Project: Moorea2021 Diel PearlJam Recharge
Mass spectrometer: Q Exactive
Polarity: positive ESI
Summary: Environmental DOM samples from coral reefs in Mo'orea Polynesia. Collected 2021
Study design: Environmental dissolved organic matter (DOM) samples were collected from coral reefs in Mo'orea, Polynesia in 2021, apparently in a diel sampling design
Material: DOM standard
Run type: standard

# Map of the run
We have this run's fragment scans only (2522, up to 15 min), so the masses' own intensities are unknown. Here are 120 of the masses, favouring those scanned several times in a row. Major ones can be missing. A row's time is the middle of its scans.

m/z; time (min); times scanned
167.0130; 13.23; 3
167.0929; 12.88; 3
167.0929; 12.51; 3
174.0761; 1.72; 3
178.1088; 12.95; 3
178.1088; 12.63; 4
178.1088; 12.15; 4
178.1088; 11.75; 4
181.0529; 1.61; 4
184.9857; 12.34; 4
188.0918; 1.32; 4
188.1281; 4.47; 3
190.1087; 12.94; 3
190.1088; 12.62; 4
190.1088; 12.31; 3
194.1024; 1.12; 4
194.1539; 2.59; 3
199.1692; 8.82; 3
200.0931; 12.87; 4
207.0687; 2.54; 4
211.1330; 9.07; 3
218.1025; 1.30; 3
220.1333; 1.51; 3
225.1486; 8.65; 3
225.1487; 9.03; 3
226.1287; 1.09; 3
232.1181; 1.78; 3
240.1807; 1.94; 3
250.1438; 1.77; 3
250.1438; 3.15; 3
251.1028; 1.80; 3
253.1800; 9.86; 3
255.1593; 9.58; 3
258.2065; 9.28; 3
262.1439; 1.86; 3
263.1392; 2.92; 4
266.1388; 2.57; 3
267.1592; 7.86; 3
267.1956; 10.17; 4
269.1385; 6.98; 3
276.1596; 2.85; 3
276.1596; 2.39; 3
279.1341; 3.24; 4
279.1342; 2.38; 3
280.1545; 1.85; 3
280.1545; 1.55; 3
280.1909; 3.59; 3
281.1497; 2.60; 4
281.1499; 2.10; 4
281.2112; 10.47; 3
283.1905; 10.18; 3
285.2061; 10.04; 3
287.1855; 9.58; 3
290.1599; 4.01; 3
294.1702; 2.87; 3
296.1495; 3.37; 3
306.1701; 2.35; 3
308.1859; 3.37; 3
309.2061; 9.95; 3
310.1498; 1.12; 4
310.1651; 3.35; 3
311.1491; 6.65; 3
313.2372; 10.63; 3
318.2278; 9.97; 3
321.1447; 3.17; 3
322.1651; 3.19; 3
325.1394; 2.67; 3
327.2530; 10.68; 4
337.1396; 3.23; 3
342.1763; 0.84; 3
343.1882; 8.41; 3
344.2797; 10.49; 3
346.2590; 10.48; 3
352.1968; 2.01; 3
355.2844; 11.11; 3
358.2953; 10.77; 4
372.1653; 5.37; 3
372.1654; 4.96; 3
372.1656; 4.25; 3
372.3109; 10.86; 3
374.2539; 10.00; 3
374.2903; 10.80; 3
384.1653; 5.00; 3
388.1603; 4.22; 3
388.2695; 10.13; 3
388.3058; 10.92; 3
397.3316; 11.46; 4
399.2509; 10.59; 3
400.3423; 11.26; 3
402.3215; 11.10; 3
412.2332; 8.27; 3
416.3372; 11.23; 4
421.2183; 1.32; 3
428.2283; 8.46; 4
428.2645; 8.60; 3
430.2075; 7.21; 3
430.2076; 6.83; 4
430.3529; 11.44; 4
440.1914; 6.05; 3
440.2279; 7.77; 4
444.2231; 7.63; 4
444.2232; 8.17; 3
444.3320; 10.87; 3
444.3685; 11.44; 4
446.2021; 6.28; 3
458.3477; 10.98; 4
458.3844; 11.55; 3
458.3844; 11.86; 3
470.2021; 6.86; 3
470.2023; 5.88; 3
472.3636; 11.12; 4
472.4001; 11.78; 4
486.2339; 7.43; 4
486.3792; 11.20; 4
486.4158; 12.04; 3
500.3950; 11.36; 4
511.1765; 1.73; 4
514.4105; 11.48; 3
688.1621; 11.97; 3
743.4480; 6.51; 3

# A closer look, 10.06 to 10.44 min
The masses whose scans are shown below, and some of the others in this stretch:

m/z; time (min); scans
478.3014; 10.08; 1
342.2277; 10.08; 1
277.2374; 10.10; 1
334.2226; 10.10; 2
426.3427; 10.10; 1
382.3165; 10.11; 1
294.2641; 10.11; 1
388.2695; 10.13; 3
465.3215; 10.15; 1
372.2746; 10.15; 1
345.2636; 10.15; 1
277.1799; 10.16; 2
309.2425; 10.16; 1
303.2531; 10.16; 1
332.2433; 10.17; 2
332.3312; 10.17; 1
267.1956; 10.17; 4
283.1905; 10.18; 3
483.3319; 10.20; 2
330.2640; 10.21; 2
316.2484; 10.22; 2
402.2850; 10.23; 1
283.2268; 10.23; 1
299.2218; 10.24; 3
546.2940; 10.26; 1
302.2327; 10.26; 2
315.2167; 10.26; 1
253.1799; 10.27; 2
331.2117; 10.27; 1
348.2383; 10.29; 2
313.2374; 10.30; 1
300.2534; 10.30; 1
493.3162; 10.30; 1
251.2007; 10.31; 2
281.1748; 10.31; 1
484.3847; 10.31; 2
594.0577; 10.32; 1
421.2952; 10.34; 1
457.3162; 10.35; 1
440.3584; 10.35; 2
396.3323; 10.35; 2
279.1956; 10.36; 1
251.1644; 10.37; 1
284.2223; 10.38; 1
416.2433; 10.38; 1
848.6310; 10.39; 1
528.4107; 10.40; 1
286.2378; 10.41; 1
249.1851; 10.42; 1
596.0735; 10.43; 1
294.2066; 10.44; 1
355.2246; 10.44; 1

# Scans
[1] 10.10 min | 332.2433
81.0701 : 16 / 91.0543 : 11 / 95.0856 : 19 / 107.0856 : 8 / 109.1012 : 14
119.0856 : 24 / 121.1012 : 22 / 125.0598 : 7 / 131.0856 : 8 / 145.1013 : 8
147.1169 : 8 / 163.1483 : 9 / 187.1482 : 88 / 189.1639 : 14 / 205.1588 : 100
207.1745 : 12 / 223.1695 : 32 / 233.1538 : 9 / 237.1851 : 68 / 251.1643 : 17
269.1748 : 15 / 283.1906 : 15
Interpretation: Ion formula C17H34NO5+; adduct and structure open. (p = 1.00).
Peak formulas, by exact mass: 81.0701 C6H9+ | 91.0543 C7H7+ | 95.0856 C7H11+ | 107.0856 C8H11+ | 109.1012 C8H13+ | 119.0856 C9H11+ | 121.1012 C9H13+ | 125.0598 C7H9O2+ | 131.0856 C10H11+ | 145.1013 C11H13+ | 147.1169 C11H15+ | 163.1483 C12H19+ | 187.1482 C14H19+ | 189.1639 C14H21+ | 205.1588 C14H21O+ | 207.1745 C14H23O+ | 223.1695 C14H23O2+ | 233.1538 C15H21O2+ | 237.1851 C15H25O2+ | 251.1643 C15H23O3+ | 269.1748 C15H25O4+ | 283.1906 C16H27O4+

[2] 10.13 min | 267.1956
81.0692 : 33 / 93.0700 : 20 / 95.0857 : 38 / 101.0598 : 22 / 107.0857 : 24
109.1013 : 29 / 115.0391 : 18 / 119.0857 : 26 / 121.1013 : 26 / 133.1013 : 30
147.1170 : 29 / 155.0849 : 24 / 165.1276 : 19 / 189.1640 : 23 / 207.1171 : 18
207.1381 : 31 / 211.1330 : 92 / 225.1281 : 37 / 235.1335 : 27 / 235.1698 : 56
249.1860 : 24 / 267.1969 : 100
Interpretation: Ion formula C16H27O3+; adduct and structure open. (p = 1.00).
Peak formulas, by exact mass: 81.0692 C6H9+ (C10H18O3 lost) | 93.0700 C7H9+ (C9H18O3 lost) | 95.0857 C7H11+ (C9H16O3 lost) | 101.0598 C5H9O2+ (C11H18O lost) | 107.0857 C8H11+ (C8H16O3 lost) | 109.1013 C8H13+ (C8H14O3 lost) | 115.0391 C5H7O3+ (C11H20 lost) | 119.0857 C9H11+ (C7H16O3 lost) | 121.1013 C9H13+ (C7H14O3 lost) | 133.1013 C10H13+ (C6H14O3 lost) | 147.1170 C11H15+ (C5H12O3 lost) | 165.1276 C11H17O+ (C5H10O2 lost) | 189.1640 C14H21+ (C2H6O3 lost) | 207.1381 C13H19O2+ (C3H8O lost) | 211.1330 C12H19O3+ (C4H8 lost) | 235.1698 C15H23O2+ (CH4O lost) | 249.1860 C16H25O2+ (H2O lost) | 267.1969 C16H27O3+ (precursor)

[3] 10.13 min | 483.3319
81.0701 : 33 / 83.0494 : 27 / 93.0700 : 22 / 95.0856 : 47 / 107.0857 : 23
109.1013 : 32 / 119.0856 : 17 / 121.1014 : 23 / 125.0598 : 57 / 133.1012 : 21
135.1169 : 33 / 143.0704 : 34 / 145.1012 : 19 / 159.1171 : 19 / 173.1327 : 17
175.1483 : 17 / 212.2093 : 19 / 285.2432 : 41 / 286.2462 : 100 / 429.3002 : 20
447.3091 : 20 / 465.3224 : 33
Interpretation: Ion formula C27H47O7+; adduct and structure open. (p = 0.99).
Peak formulas, by exact mass: 81.0701 C6H9+ | 83.0494 C5H7O+ | 93.0700 C7H9+ | 95.0856 C7H11+ | 107.0857 C8H11+ | 109.1013 C8H13+ | 119.0856 C9H11+ | 121.1014 C9H13+ | 125.0598 C7H9O2+ | 133.1012 C10H13+ | 135.1169 C10H15+ | 143.0704 C7H11O3+ | 145.1012 C11H13+ | 159.1171 C12H15+ | 173.1327 C13H17+ | 175.1483 C13H19+ | 285.2432 C17H33O3+ (C10H14O4 lost) | 429.3002 C27H41O4+ (3 H2O lost) | 465.3224 C27H45O6+ (H2O lost)

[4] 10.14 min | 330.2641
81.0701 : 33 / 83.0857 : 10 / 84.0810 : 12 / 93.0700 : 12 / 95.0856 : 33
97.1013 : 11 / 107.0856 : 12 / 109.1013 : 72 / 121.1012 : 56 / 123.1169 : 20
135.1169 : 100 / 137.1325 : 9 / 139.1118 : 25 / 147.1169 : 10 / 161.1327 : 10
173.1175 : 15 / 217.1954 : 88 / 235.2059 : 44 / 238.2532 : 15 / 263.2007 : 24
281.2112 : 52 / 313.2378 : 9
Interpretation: Ion formula C18H36NO4+; adduct and structure open. (p = 1.00).
Peak formulas, by exact mass: 81.0701 C6H9+ | 83.0857 C6H11+ | 93.0700 C7H9+ | 95.0856 C7H11+ | 97.1013 C7H13+ | 107.0856 C8H11+ | 109.1013 C8H13+ | 121.1012 C9H13+ | 123.1169 C9H15+ | 135.1169 C10H15+ | 137.1325 C10H17+ (C8H19NO4 lost) | 139.1118 C9H15O+ (C9H21NO3 lost) | 147.1169 C11H15+ | 161.1327 C12H17+ | 173.1175 C9H17O3+ (C9H19NO lost) | 217.1954 C16H25+ | 235.2059 C16H27O+ | 238.2532 C16H32N+ (C2H4O4 lost) | 263.2007 C17H27O2+ | 281.2112 C17H29O3+ | 313.2378 C18H33O4+ (NH3 lost)

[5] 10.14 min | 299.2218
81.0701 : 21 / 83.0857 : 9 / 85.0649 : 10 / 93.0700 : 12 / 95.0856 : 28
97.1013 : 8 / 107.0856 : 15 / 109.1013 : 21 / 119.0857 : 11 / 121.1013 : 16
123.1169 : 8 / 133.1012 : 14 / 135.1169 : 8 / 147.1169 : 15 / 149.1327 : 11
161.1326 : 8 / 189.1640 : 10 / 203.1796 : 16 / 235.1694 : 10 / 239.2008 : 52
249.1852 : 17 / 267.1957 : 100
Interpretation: C17H31O4+; most likely C17H30O4 as [M+H]+. No structure assigned. (p = 0.89).
Peak formulas, by exact mass: 81.0701 C6H9+ | 83.0857 C6H11+ | 85.0649 C5H9O+ | 93.0700 C7H9+ | 95.0856 C7H11+ | 97.1013 C7H13+ | 107.0856 C8H11+ (C9H20O4 lost) | 109.1013 C8H13+ (C9H18O4 lost) | 119.0857 C9H11+ | 121.1013 C9H13+ (C8H18O4 lost) | 123.1169 C9H15+ (C8H16O4 lost) | 133.1012 C10H13+ | 135.1169 C10H15+ (C7H16O4 lost) | 147.1169 C11H15+ | 149.1327 C11H17+ (C6H14O4 lost) | 161.1326 C12H17+ | 189.1640 C14H21+ | 203.1796 C15H23+ | 235.1694 C15H23O2+ | 239.2008 C15H27O2+ (C2H4O2 lost) | 249.1852 C16H25O2+ | 267.1957 C16H27O3+ (CH4O lost)

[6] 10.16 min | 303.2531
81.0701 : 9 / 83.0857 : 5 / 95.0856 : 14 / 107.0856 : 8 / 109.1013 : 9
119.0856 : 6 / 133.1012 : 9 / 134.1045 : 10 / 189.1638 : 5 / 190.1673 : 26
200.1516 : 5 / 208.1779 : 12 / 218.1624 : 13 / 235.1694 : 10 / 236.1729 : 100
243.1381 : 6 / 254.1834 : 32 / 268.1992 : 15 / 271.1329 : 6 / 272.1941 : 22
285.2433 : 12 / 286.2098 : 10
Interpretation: C17H35O4+; most likely C17H34O4 as [M+H]+. No structure assigned. Some main peaks are unassigned, so the spectrum may be mixed.

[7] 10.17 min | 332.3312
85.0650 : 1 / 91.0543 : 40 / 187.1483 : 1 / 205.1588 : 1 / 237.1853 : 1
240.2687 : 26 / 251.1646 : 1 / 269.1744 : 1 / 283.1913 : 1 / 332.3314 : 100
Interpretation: Tentatively Benzyl-dimethyl-tetradecylammonium, CCCCCCCCCCCCCC[N+](C)(C)Cc1ccccc1 or a related isomer (C23H42N, [M]+). (p = 0.62).
Peak formulas, by exact mass: 91.0543 C7H7+ | 240.2687 C16H34N+ (C7H8 lost) | 332.3314 C23H42N+ (precursor)

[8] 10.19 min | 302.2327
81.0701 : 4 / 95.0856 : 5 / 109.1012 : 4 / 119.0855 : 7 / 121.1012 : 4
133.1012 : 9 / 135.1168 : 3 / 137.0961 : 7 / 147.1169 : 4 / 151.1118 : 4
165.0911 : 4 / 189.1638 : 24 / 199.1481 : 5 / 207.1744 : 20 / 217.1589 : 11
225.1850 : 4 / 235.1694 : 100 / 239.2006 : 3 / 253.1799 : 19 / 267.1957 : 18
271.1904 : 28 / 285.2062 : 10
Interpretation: Ion formula C16H32NO4+; adduct and structure open. (p = 1.00).
Peak formulas, by exact mass: 95.0856 C7H11+ | 109.1012 C8H13+ (C8H19NO4 lost) | 119.0855 C9H11+ | 133.1012 C10H13+ | 137.0961 C9H13O+ | 147.1169 C11H15+ | 151.1118 C10H15O+ | 189.1638 C14H21+ | 199.1481 C15H19+ | 207.1744 C14H23O+ | 217.1589 C15H21O+ | 225.1850 C14H25O2+ (C2H7NO2 lost) | 235.1694 C15H23O2+ | 253.1799 C15H25O3+ | 267.1957 C16H27O3+ (H2O + NH3 lost) | 271.1904 C15H27O4+ (CH5N lost) | 285.2062 C16H29O4+ (NH3 lost)

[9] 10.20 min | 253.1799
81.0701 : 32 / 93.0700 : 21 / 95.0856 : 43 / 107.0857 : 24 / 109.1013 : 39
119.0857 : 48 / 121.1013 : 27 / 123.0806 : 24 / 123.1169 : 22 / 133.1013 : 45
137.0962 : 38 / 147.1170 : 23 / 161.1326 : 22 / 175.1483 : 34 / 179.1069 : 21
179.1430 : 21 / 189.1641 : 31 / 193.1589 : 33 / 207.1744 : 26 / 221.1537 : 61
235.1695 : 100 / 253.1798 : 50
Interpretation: Ion formula C15H25O3+; adduct and structure open. (p = 1.00).
Peak formulas, by exact mass: 81.0701 C6H9+ (C9H16O3 lost) | 93.0700 C7H9+ (C8H16O3 lost) | 95.0856 C7H11+ (C8H14O3 lost) | 107.0857 C8H11+ (C7H14O3 lost) | 109.1013 C8H13+ (C7H12O3 lost) | 119.0857 C9H11+ (C6H14O3 lost) | 121.1013 C9H13+ (C6H12O3 lost) | 123.0806 C8H11O+ (C7H14O2 lost) | 123.1169 C9H15+ (C6H10O3 lost) | 133.1013 C10H13+ (C5H12O3 lost) | 137.0962 C9H13O+ (C6H12O2 lost) | 147.1170 C11H15+ (C4H10O3 lost) | 161.1326 C12H17+ (C3H8O3 lost) | 175.1483 C13H19+ (C2H6O3 lost) | 179.1069 C11H15O2+ (C4H10O lost) | 179.1430 C12H19O+ (C3H6O2 lost) | 189.1641 C14H21+ (CH2O2 + H2O lost) | 193.1589 C13H21O+ (C2H4O2 lost) | 207.1744 C14H23O+ (CH2O2 lost) | 221.1537 C14H21O2+ (CH4O lost) | 235.1695 C15H23O2+ (H2O lost) | 253.1798 C15H25O3+ (precursor)

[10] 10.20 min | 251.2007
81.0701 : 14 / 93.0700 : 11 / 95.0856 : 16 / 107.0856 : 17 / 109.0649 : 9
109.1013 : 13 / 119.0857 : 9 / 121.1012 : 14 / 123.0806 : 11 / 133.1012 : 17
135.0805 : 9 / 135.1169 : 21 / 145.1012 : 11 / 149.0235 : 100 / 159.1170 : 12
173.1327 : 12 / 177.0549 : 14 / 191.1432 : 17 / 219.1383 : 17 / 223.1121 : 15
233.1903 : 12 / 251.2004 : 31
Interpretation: Ion formula C16H27O2+; adduct and structure open. Possibly formed in the source. (p = 0.91).
Peak formulas, by exact mass: 81.0701 C6H9+ (C10H18O2 lost) | 93.0700 C7H9+ (C9H18O2 lost) | 95.0856 C7H11+ (C9H16O2 lost) | 107.0856 C8H11+ (C8H16O2 lost) | 109.0649 C7H9O+ (C9H18O lost) | 109.1013 C8H13+ (C8H14O2 lost) | 119.0857 C9H11+ (C7H16O2 lost) | 121.1012 C9H13+ (C7H14O2 lost) | 123.0806 C8H11O+ (C8H16O lost) | 133.1012 C10H13+ (C6H14O2 lost) | 135.0805 C9H11O+ (C7H16O lost) | 135.1169 C10H15+ (C6H12O2 lost) | 173.1327 C13H17+ | 191.1432 C13H19O+ (C3H8O lost) | 233.1903 C16H25O+ (H2O lost) | 251.2004 C16H27O2+ (precursor)

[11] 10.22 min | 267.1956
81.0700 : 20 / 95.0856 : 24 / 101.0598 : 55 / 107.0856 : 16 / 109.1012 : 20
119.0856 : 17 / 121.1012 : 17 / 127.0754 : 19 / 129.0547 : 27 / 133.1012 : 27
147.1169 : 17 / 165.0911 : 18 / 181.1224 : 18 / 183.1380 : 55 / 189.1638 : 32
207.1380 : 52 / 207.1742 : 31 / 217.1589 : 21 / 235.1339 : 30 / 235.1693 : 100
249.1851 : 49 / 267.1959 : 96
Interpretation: Ion formula C16H27O3+; adduct and structure open. (p = 1.00).
Peak formulas, by exact mass: 81.0700 C6H9+ (C10H18O3 lost) | 95.0856 C7H11+ (C9H16O3 lost) | 101.0598 C5H9O2+ (C11H18O lost) | 107.0856 C8H11+ (C8H16O3 lost) | 109.1012 C8H13+ (C8H14O3 lost) | 119.0856 C9H11+ (C7H16O3 lost) | 121.1012 C9H13+ (C7H14O3 lost) | 127.0754 C7H11O2+ (C9H16O lost) | 129.0547 C6H9O3+ (C10H18 lost) | 133.1012 C10H13+ (C6H14O3 lost) | 147.1169 C11H15+ (C5H12O3 lost) | 165.0911 C10H13O2+ (C6H14O lost) | 181.1224 C11H17O2+ (C5H10O lost) | 183.1380 C11H19O2+ (C5H8O lost) | 189.1638 C14H21+ (C2H6O3 lost) | 207.1380 C13H19O2+ (C3H8O lost) | 207.1742 C14H23O+ (C2H4O2 lost) | 217.1589 C15H21O+ | 235.1693 C15H23O2+ (CH4O lost) | 249.1851 C16H25O2+ (H2O lost) | 267.1959 C16H27O3+ (precursor)

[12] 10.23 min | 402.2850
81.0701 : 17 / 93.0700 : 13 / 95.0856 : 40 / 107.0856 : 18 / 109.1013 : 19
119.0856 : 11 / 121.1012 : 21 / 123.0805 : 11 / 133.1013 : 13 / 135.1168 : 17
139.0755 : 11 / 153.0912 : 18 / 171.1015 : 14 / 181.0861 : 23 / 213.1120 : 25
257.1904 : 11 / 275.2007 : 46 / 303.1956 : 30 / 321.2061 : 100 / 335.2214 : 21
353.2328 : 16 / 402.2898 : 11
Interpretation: C21H40NO6+; most likely C21H36O6 as [M+NH4]+. No structure assigned. (p = 0.95).
Peak formulas, by exact mass: 81.0701 C6H9+ | 93.0700 C7H9+ | 95.0856 C7H11+ | 107.0856 C8H11+ | 109.1013 C8H13+ | 119.0856 C9H11+ | 121.1012 C9H13+ | 123.0805 C8H11O+ | 133.1013 C10H13+ | 135.1168 C10H15+ | 139.0755 C8H11O2+ | 153.0912 C9H13O2+ | 171.1015 C9H15O3+ | 181.0861 C10H13O3+ | 213.1120 C11H17O4+ (C10H23NO2 lost) | 257.1904 C18H25O+ | 275.2007 C18H27O2+ | 303.1956 C19H27O3+ | 321.2061 C19H29O4+ | 335.2214 C20H31O4+ | 353.2328 C20H33O5+ | 402.2898 C21H40NO6+ (precursor)

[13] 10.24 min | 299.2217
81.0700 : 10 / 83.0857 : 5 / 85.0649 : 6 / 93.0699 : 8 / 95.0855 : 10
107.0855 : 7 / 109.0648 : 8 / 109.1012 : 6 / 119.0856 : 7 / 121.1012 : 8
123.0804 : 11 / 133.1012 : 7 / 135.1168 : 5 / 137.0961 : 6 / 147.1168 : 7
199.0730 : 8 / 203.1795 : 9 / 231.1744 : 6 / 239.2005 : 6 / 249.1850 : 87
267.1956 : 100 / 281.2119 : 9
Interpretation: Tentatively the lipid FA 16:2;O2 methyl ester (C17H30O4, [M+H]+). (p = 0.54).
Peak formulas, by exact mass: 81.0700 C6H9+ | 83.0857 C6H11+ | 85.0649 C5H9O+ | 93.0699 C7H9+ | 95.0855 C7H11+ | 107.0855 C8H11+ (C9H20O4 lost) | 109.0648 C7H9O+ (C10H22O3 lost) | 109.1012 C8H13+ (C9H18O4 lost) | 119.0856 C9H11+ | 121.1012 C9H13+ (C8H18O4 lost) | 123.0804 C8H11O+ (C9H20O3 lost) | 133.1012 C10H13+ | 135.1168 C10H15+ (C7H16O4 lost) | 137.0961 C9H13O+ (C8H18O3 lost) | 147.1168 C11H15+ | 203.1795 C15H23+ | 231.1744 C16H23O+ | 239.2005 C15H27O2+ (C2H4O2 lost) | 249.1850 C16H25O2+ | 267.1956 C16H27O3+ (CH4O lost) | 281.2119 C17H29O3+ (H2O lost)

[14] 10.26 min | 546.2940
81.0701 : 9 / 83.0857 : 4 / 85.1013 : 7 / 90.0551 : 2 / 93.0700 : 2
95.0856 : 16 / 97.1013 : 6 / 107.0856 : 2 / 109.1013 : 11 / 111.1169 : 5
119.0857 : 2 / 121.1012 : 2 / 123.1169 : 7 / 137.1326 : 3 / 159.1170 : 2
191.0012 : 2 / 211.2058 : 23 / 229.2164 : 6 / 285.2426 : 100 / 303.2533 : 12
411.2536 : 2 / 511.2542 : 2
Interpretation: Tentatively the lipid SQMG 14:0 (C23H44O11S, [M+NH4]+). (p = 0.66).
Peak formulas, by exact mass: 81.0701 C6H9+ | 83.0857 C6H11+ | 85.1013 C6H13+ | 95.0856 C7H11+ | 97.1013 C7H13+ | 109.1013 C8H13+ | 111.1169 C8H15+ | 123.1169 C9H15+ | 211.2058 C14H27O+ | 229.2164 C14H29O2+ | 285.2426 C17H33O3+ | 303.2533 C17H35O4+

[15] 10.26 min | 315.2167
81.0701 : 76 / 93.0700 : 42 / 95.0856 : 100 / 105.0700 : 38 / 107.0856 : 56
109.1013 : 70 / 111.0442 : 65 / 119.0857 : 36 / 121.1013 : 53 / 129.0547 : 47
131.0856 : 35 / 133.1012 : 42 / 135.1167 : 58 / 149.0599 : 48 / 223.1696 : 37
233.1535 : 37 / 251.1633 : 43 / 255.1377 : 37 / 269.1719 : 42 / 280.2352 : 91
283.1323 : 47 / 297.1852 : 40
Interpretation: Tentative composition C17H31O5+. A better scan would help confirm this. (p = 0.89).
Peak formulas, by exact mass: 81.0701 C6H9+ | 93.0700 C7H9+ | 95.0856 C7H11+ | 105.0700 C8H9+ | 107.0856 C8H11+ | 109.1013 C8H13+ | 111.0442 C6H7O2+ | 119.0857 C9H11+ | 121.1013 C9H13+ (C8H18O5 lost) | 129.0547 C6H9O3+ (C11H22O2 lost) | 131.0856 C10H11+ | 133.1012 C10H13+ | 135.1167 C10H15+ (C7H16O5 lost) | 149.0599 C9H9O2+ | 223.1696 C14H23O2+ (C3H8O3 lost) | 233.1535 C15H21O2+

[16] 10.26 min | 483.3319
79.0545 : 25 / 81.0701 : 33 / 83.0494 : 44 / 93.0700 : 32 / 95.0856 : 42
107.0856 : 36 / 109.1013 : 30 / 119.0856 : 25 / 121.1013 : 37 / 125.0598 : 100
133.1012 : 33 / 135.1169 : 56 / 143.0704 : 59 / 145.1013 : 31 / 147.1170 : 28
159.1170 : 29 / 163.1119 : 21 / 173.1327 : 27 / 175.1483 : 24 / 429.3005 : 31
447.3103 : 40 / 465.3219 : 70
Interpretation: Ion formula C27H47O7+; adduct and structure open. (p = 0.99).
Peak formulas, by exact mass: 79.0545 C6H7+ | 81.0701 C6H9+ | 83.0494 C5H7O+ | 93.0700 C7H9+ | 95.0856 C7H11+ | 107.0856 C8H11+ | 109.1013 C8H13+ | 119.0856 C9H11+ | 121.1013 C9H13+ | 125.0598 C7H9O2+ | 133.1012 C10H13+ | 135.1169 C10H15+ | 143.0704 C7H11O3+ | 145.1013 C11H13+ | 147.1170 C11H15+ | 159.1170 C12H15+ | 163.1119 C11H15O+ | 173.1327 C13H17+ | 175.1483 C13H19+ | 429.3005 C27H41O4+ (3 H2O lost) | 447.3103 C27H43O5+ (2 H2O lost) | 465.3219 C27H45O6+ (H2O lost)

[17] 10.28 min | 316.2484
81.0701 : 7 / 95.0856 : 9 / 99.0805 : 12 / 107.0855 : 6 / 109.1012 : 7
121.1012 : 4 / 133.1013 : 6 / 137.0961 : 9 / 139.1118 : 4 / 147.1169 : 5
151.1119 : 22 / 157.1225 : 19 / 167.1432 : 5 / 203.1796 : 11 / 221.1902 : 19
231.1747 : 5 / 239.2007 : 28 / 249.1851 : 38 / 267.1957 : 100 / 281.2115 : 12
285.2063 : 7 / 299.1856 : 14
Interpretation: Appears at about the same time as scan 13, and together they fit one molecule, C17H30O4, as [M+H]+ there and [M+NH4]+ here. So this ion is probably C17H34NO4+.
Peak formulas, by exact mass: 81.0701 C6H9+ | 95.0856 C7H11+ | 99.0805 C6H11O+ | 107.0855 C8H11+ | 109.1012 C8H13+ | 121.1012 C9H13+ | 133.1013 C10H13+ | 137.0961 C9H13O+ | 139.1118 C9H15O+ (C8H19NO3 lost) | 147.1169 C11H15+ | 151.1119 C10H15O+ | 157.1225 C9H17O2+ (C8H17NO2 lost) | 167.1432 C11H19O+ (C6H15NO3 lost) | 203.1796 C15H23+ | 221.1902 C15H25O+ | 231.1747 C16H23O+ | 239.2007 C15H27O2+ (C2H7NO2 lost) | 249.1851 C16H25O2+ | 267.1957 C16H27O3+ | 281.2115 C17H29O3+ (H2O + NH3 lost) | 285.2063 C16H29O4+ (CH5N lost)

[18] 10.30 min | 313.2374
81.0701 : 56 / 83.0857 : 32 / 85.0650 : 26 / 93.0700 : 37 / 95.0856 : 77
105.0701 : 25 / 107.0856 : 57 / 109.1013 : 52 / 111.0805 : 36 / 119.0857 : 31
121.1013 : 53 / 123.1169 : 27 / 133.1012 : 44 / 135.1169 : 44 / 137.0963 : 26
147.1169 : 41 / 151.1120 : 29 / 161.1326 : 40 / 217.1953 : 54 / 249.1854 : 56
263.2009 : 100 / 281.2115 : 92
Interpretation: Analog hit: methyl (2E,6E,10R)-10,11-dihydroxy-3,7,11-trimethyldodeca-2,6-dienoate | COC(=O)C=C(C)CCC=C(C)CCC(O)C(C)(C)O | [M+H]+ | delta +28.0313 | +C2H4. Formula C18H32O4, [M+H]+. The scaffold is a hypothesis.
Peak formulas, by exact mass: 81.0701 C6H9+ | 83.0857 C6H11+ | 93.0700 C7H9+ | 95.0856 C7H11+ | 105.0701 C8H9+ | 107.0856 C8H11+ | 109.1013 C8H13+ | 111.0805 C7H11O+ | 119.0857 C9H11+ | 121.1013 C9H13+ (C9H20O4 lost) | 123.1169 C9H15+ (C9H18O4 lost) | 133.1012 C10H13+ | 135.1169 C10H15+ (C8H18O4 lost) | 137.0963 C9H13O+ (C9H20O3 lost) | 147.1169 C11H15+ | 151.1120 C10H15O+ (C8H18O3 lost) | 161.1326 C12H17+ | 217.1953 C16H25+ | 263.2009 C17H27O2+ | 281.2115 C17H29O3+ (CH4O lost)

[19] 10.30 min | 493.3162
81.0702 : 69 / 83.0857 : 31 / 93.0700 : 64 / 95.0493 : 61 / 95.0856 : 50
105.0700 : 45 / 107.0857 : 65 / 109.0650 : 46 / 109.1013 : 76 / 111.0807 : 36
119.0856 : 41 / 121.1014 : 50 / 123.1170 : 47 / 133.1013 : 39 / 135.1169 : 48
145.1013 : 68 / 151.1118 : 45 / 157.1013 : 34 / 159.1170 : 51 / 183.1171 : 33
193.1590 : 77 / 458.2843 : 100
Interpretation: Ion formula C28H45O7+; adduct and structure open. (p = 1.00).
Peak formulas, by exact mass: 81.0702 C6H9+ | 83.0857 C6H11+ | 93.0700 C7H9+ | 95.0493 C6H7O+ | 95.0856 C7H11+ | 105.0700 C8H9+ | 107.0857 C8H11+ | 109.0650 C7H9O+ | 109.1013 C8H13+ | 111.0807 C7H11O+ | 119.0856 C9H11+ | 121.1014 C9H13+ | 123.1170 C9H15+ | 133.1013 C10H13+ | 135.1169 C10H15+ | 145.1013 C11H13+ | 151.1118 C10H15O+ | 157.1013 C12H13+ | 159.1170 C12H15+ | 183.1171 C14H15+ | 193.1590 C13H21O+

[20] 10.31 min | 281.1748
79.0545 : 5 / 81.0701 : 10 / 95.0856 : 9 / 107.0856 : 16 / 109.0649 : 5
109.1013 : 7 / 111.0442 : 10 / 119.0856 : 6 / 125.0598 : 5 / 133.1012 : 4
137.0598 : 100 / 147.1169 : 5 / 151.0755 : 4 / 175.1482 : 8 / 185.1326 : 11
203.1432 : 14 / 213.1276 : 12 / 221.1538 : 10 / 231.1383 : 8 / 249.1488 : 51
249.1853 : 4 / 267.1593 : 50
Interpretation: C16H25O4+; most likely C16H24O4 as [M+H]+. No structure assigned. (p = 0.86).
Peak formulas, by exact mass: 79.0545 C6H7+ | 81.0701 C6H9+ | 95.0856 C7H11+ (C9H14O4 lost) | 107.0856 C8H11+ (C8H14O4 lost) | 109.0649 C7H9O+ (C9H16O3 lost) | 109.1013 C8H13+ (C8H12O4 lost) | 111.0442 C6H7O2+ (C10H18O2 lost) | 119.0856 C9H11+ (C7H14O4 lost) | 125.0598 C7H9O2+ (C9H16O2 lost) | 133.1012 C10H13+ (C6H12O4 lost) | 137.0598 C8H9O2+ (C8H16O2 lost) | 147.1169 C11H15+ (C5H10O4 lost) | 151.0755 C9H11O2+ (C7H14O2 lost) | 175.1482 C13H19+ (C3H6O4 lost) | 185.1326 C14H17+ | 203.1432 C14H19O+ (C2H6O3 lost) | 213.1276 C15H17O+ | 221.1538 C14H21O2+ (C2H4O2 lost) | 231.1383 C15H19O2+ | 249.1488 C15H21O3+ (CH4O lost) | 267.1593 C15H23O4+ (CH2 lost)

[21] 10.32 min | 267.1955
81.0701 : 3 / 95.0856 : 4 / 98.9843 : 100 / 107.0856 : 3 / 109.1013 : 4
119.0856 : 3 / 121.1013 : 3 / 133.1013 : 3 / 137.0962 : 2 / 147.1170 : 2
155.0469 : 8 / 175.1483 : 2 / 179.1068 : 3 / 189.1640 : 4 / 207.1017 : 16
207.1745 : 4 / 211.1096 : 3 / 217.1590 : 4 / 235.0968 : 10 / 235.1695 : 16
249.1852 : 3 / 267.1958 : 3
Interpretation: Ion formula C16H27O3+; adduct and structure open. Possibly formed in the source. Some main peaks are unassigned, so the spectrum may be mixed.

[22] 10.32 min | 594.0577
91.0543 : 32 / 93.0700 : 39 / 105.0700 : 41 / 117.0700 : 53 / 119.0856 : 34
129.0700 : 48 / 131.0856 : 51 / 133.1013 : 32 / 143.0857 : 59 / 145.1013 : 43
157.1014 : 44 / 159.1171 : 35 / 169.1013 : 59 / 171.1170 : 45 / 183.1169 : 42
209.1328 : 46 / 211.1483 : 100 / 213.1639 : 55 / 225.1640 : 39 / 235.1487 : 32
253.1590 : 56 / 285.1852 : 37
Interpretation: Small ions: 171.1170 C13H15+, 169.1013 C13H13+, 159.1171 C12H15+, 157.1014 C12H13+, 145.1013 C11H13+, 143.0857 C11H11+, 133.1013 C10H13+, 131.0856 C10H11+, 129.0700 C10H9+, 119.0856 C9H11+, 117.0700 C9H9+, 105.0700 C8H9+, 93.0700 C7H9+, 91.0543 C7H7+.

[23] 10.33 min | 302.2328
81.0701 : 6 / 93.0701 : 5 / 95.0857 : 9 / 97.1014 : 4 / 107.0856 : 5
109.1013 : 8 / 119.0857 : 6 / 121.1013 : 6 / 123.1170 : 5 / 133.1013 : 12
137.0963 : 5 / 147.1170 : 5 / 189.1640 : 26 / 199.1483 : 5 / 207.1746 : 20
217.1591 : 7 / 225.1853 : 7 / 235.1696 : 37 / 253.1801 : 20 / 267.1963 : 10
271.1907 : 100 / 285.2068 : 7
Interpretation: Ion formula C16H32NO4+; adduct and structure open. (p = 1.00).
Peak formulas, by exact mass: 81.0701 C6H9+ | 93.0701 C7H9+ | 95.0857 C7H11+ | 97.1014 C7H13+ | 107.0856 C8H11+ | 109.1013 C8H13+ (C8H19NO4 lost) | 119.0857 C9H11+ | 121.1013 C9H13+ | 123.1170 C9H15+ (C7H17NO4 lost) | 133.1013 C10H13+ | 137.0963 C9H13O+ | 147.1170 C11H15+ | 189.1640 C14H21+ | 199.1483 C15H19+ | 207.1746 C14H23O+ | 217.1591 C15H21O+ | 225.1853 C14H25O2+ (C2H7NO2 lost) | 235.1696 C15H23O2+ | 253.1801 C15H25O3+ | 267.1963 C16H27O3+ (H2O + NH3 lost) | 271.1907 C15H27O4+ (CH5N lost) | 285.2068 C16H29O4+ (NH3 lost)

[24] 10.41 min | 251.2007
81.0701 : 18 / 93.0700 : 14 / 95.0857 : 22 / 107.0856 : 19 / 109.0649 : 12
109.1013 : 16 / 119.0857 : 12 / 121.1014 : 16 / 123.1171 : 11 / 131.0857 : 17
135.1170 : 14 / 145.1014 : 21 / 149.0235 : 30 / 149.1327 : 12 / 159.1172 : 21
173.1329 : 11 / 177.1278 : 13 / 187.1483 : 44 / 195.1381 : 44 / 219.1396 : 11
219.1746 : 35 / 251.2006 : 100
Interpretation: Ion formula C16H27O2+; adduct and structure open. (p = 1.00).
Peak formulas, by exact mass: 81.0701 C6H9+ (C10H18O2 lost) | 93.0700 C7H9+ (C9H18O2 lost) | 95.0857 C7H11+ (C9H16O2 lost) | 107.0856 C8H11+ (C8H16O2 lost) | 109.0649 C7H9O+ (C9H18O lost) | 109.1013 C8H13+ (C8H14O2 lost) | 119.0857 C9H11+ (C7H16O2 lost) | 121.1014 C9H13+ (C7H14O2 lost) | 123.1171 C9H15+ (C7H12O2 lost) | 131.0857 C10H11+ | 135.1170 C10H15+ (C6H12O2 lost) | 149.1327 C11H17+ (C5H10O2 lost) | 173.1329 C13H17+ | 177.1278 C12H17O+ (C4H10O lost) | 187.1483 C14H19+ | 195.1381 C12H19O2+ (C4H8 lost) | 219.1746 C15H23O+ (CH4O lost) | 251.2006 C16H27O2+ (precursor)

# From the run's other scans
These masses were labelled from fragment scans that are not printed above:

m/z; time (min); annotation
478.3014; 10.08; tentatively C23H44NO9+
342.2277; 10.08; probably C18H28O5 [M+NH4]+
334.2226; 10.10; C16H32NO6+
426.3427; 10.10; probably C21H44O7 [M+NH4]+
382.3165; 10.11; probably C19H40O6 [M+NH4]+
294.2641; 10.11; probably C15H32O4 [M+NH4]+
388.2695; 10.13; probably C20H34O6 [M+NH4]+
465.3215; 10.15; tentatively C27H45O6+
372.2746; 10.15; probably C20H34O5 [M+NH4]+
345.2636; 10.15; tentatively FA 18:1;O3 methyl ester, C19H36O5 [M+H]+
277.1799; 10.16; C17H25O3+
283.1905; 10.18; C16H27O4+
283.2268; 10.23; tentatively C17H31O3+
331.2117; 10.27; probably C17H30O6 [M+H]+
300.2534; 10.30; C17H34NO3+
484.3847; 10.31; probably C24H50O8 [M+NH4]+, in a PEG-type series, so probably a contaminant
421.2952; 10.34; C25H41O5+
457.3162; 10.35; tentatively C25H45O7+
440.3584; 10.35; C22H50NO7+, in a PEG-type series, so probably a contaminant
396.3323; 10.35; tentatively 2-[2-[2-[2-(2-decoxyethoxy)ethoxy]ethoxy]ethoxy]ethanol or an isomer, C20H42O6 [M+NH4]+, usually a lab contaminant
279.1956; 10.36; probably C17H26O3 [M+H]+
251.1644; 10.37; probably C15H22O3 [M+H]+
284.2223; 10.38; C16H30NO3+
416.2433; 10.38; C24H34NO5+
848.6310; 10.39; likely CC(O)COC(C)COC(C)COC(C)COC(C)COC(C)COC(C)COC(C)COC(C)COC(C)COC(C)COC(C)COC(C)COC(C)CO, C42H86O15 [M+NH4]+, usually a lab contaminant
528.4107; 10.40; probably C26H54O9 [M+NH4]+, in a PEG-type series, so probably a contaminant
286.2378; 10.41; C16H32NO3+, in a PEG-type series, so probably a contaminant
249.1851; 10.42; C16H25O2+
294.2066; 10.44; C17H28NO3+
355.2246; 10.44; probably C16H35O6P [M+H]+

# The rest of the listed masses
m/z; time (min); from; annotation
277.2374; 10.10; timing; probably [M+H]+ of the molecule that gives 294.2641 (C15H32O4)
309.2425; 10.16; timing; probably [M+H-2H2O]+ of the molecule that gives 345.2636 (tentatively FA 18:1;O3 methyl ester)
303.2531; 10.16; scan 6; probably C17H34O4 [M+H]+ (the spectrum may be mixed)
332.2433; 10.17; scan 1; C17H34NO5+
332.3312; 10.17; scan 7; tentatively Benzyl-dimethyl-tetradecylammonium or an isomer, C23H42N [M]+, usually a lab contaminant
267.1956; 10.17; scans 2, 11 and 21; C16H27O3+
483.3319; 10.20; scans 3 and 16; C27H47O7+
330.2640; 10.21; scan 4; C18H36NO4+, in a PEG-type series, so probably a contaminant
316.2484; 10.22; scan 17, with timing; probably [M+NH4]+ of the molecule that gives 299.2218 (tentatively FA 16:2;O2 methyl ester)
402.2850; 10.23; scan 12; probably C21H36O6 [M+NH4]+
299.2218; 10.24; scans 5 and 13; tentatively FA 16:2;O2 methyl ester, C17H30O4 [M+H]+
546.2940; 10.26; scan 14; tentatively SQMG 14:0, C23H44O11S [M+NH4]+
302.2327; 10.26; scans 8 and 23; C16H32NO4+
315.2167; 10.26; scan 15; tentatively C17H31O5+
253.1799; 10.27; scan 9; C15H25O3+
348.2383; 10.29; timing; probably [M+NH4]+ of the molecule that gives 331.2117 (C17H30O6)
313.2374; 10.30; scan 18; probably C18H32O4 [M+H]+
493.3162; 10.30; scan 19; C28H45O7+
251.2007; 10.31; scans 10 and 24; probably C16H27O2+
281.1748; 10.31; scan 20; probably C16H24O4 [M+H]+
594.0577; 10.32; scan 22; no label
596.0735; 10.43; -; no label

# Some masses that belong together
- At 10.11 min, 2 masses probably come from one molecule, C15H32O4: 294.2641 [M+NH4]+ and 277.2374 [M+H]+.
- At 10.15 min, 2 masses probably come from one molecule, tentatively FA 18:1;O3 methyl ester (C19H36O5): 345.2636 [M+H]+ and 309.2425 [M+H-2H2O]+.
- At 10.24 min, 2 masses probably come from one molecule, tentatively FA 16:2;O2 methyl ester (C17H30O4): 299.2218 [M+H]+ and 316.2484 [M+NH4]+.
- At 10.27 min, 2 masses probably come from one molecule, C17H30O6: 331.2117 [M+H]+ and 348.2383 [M+NH4]+.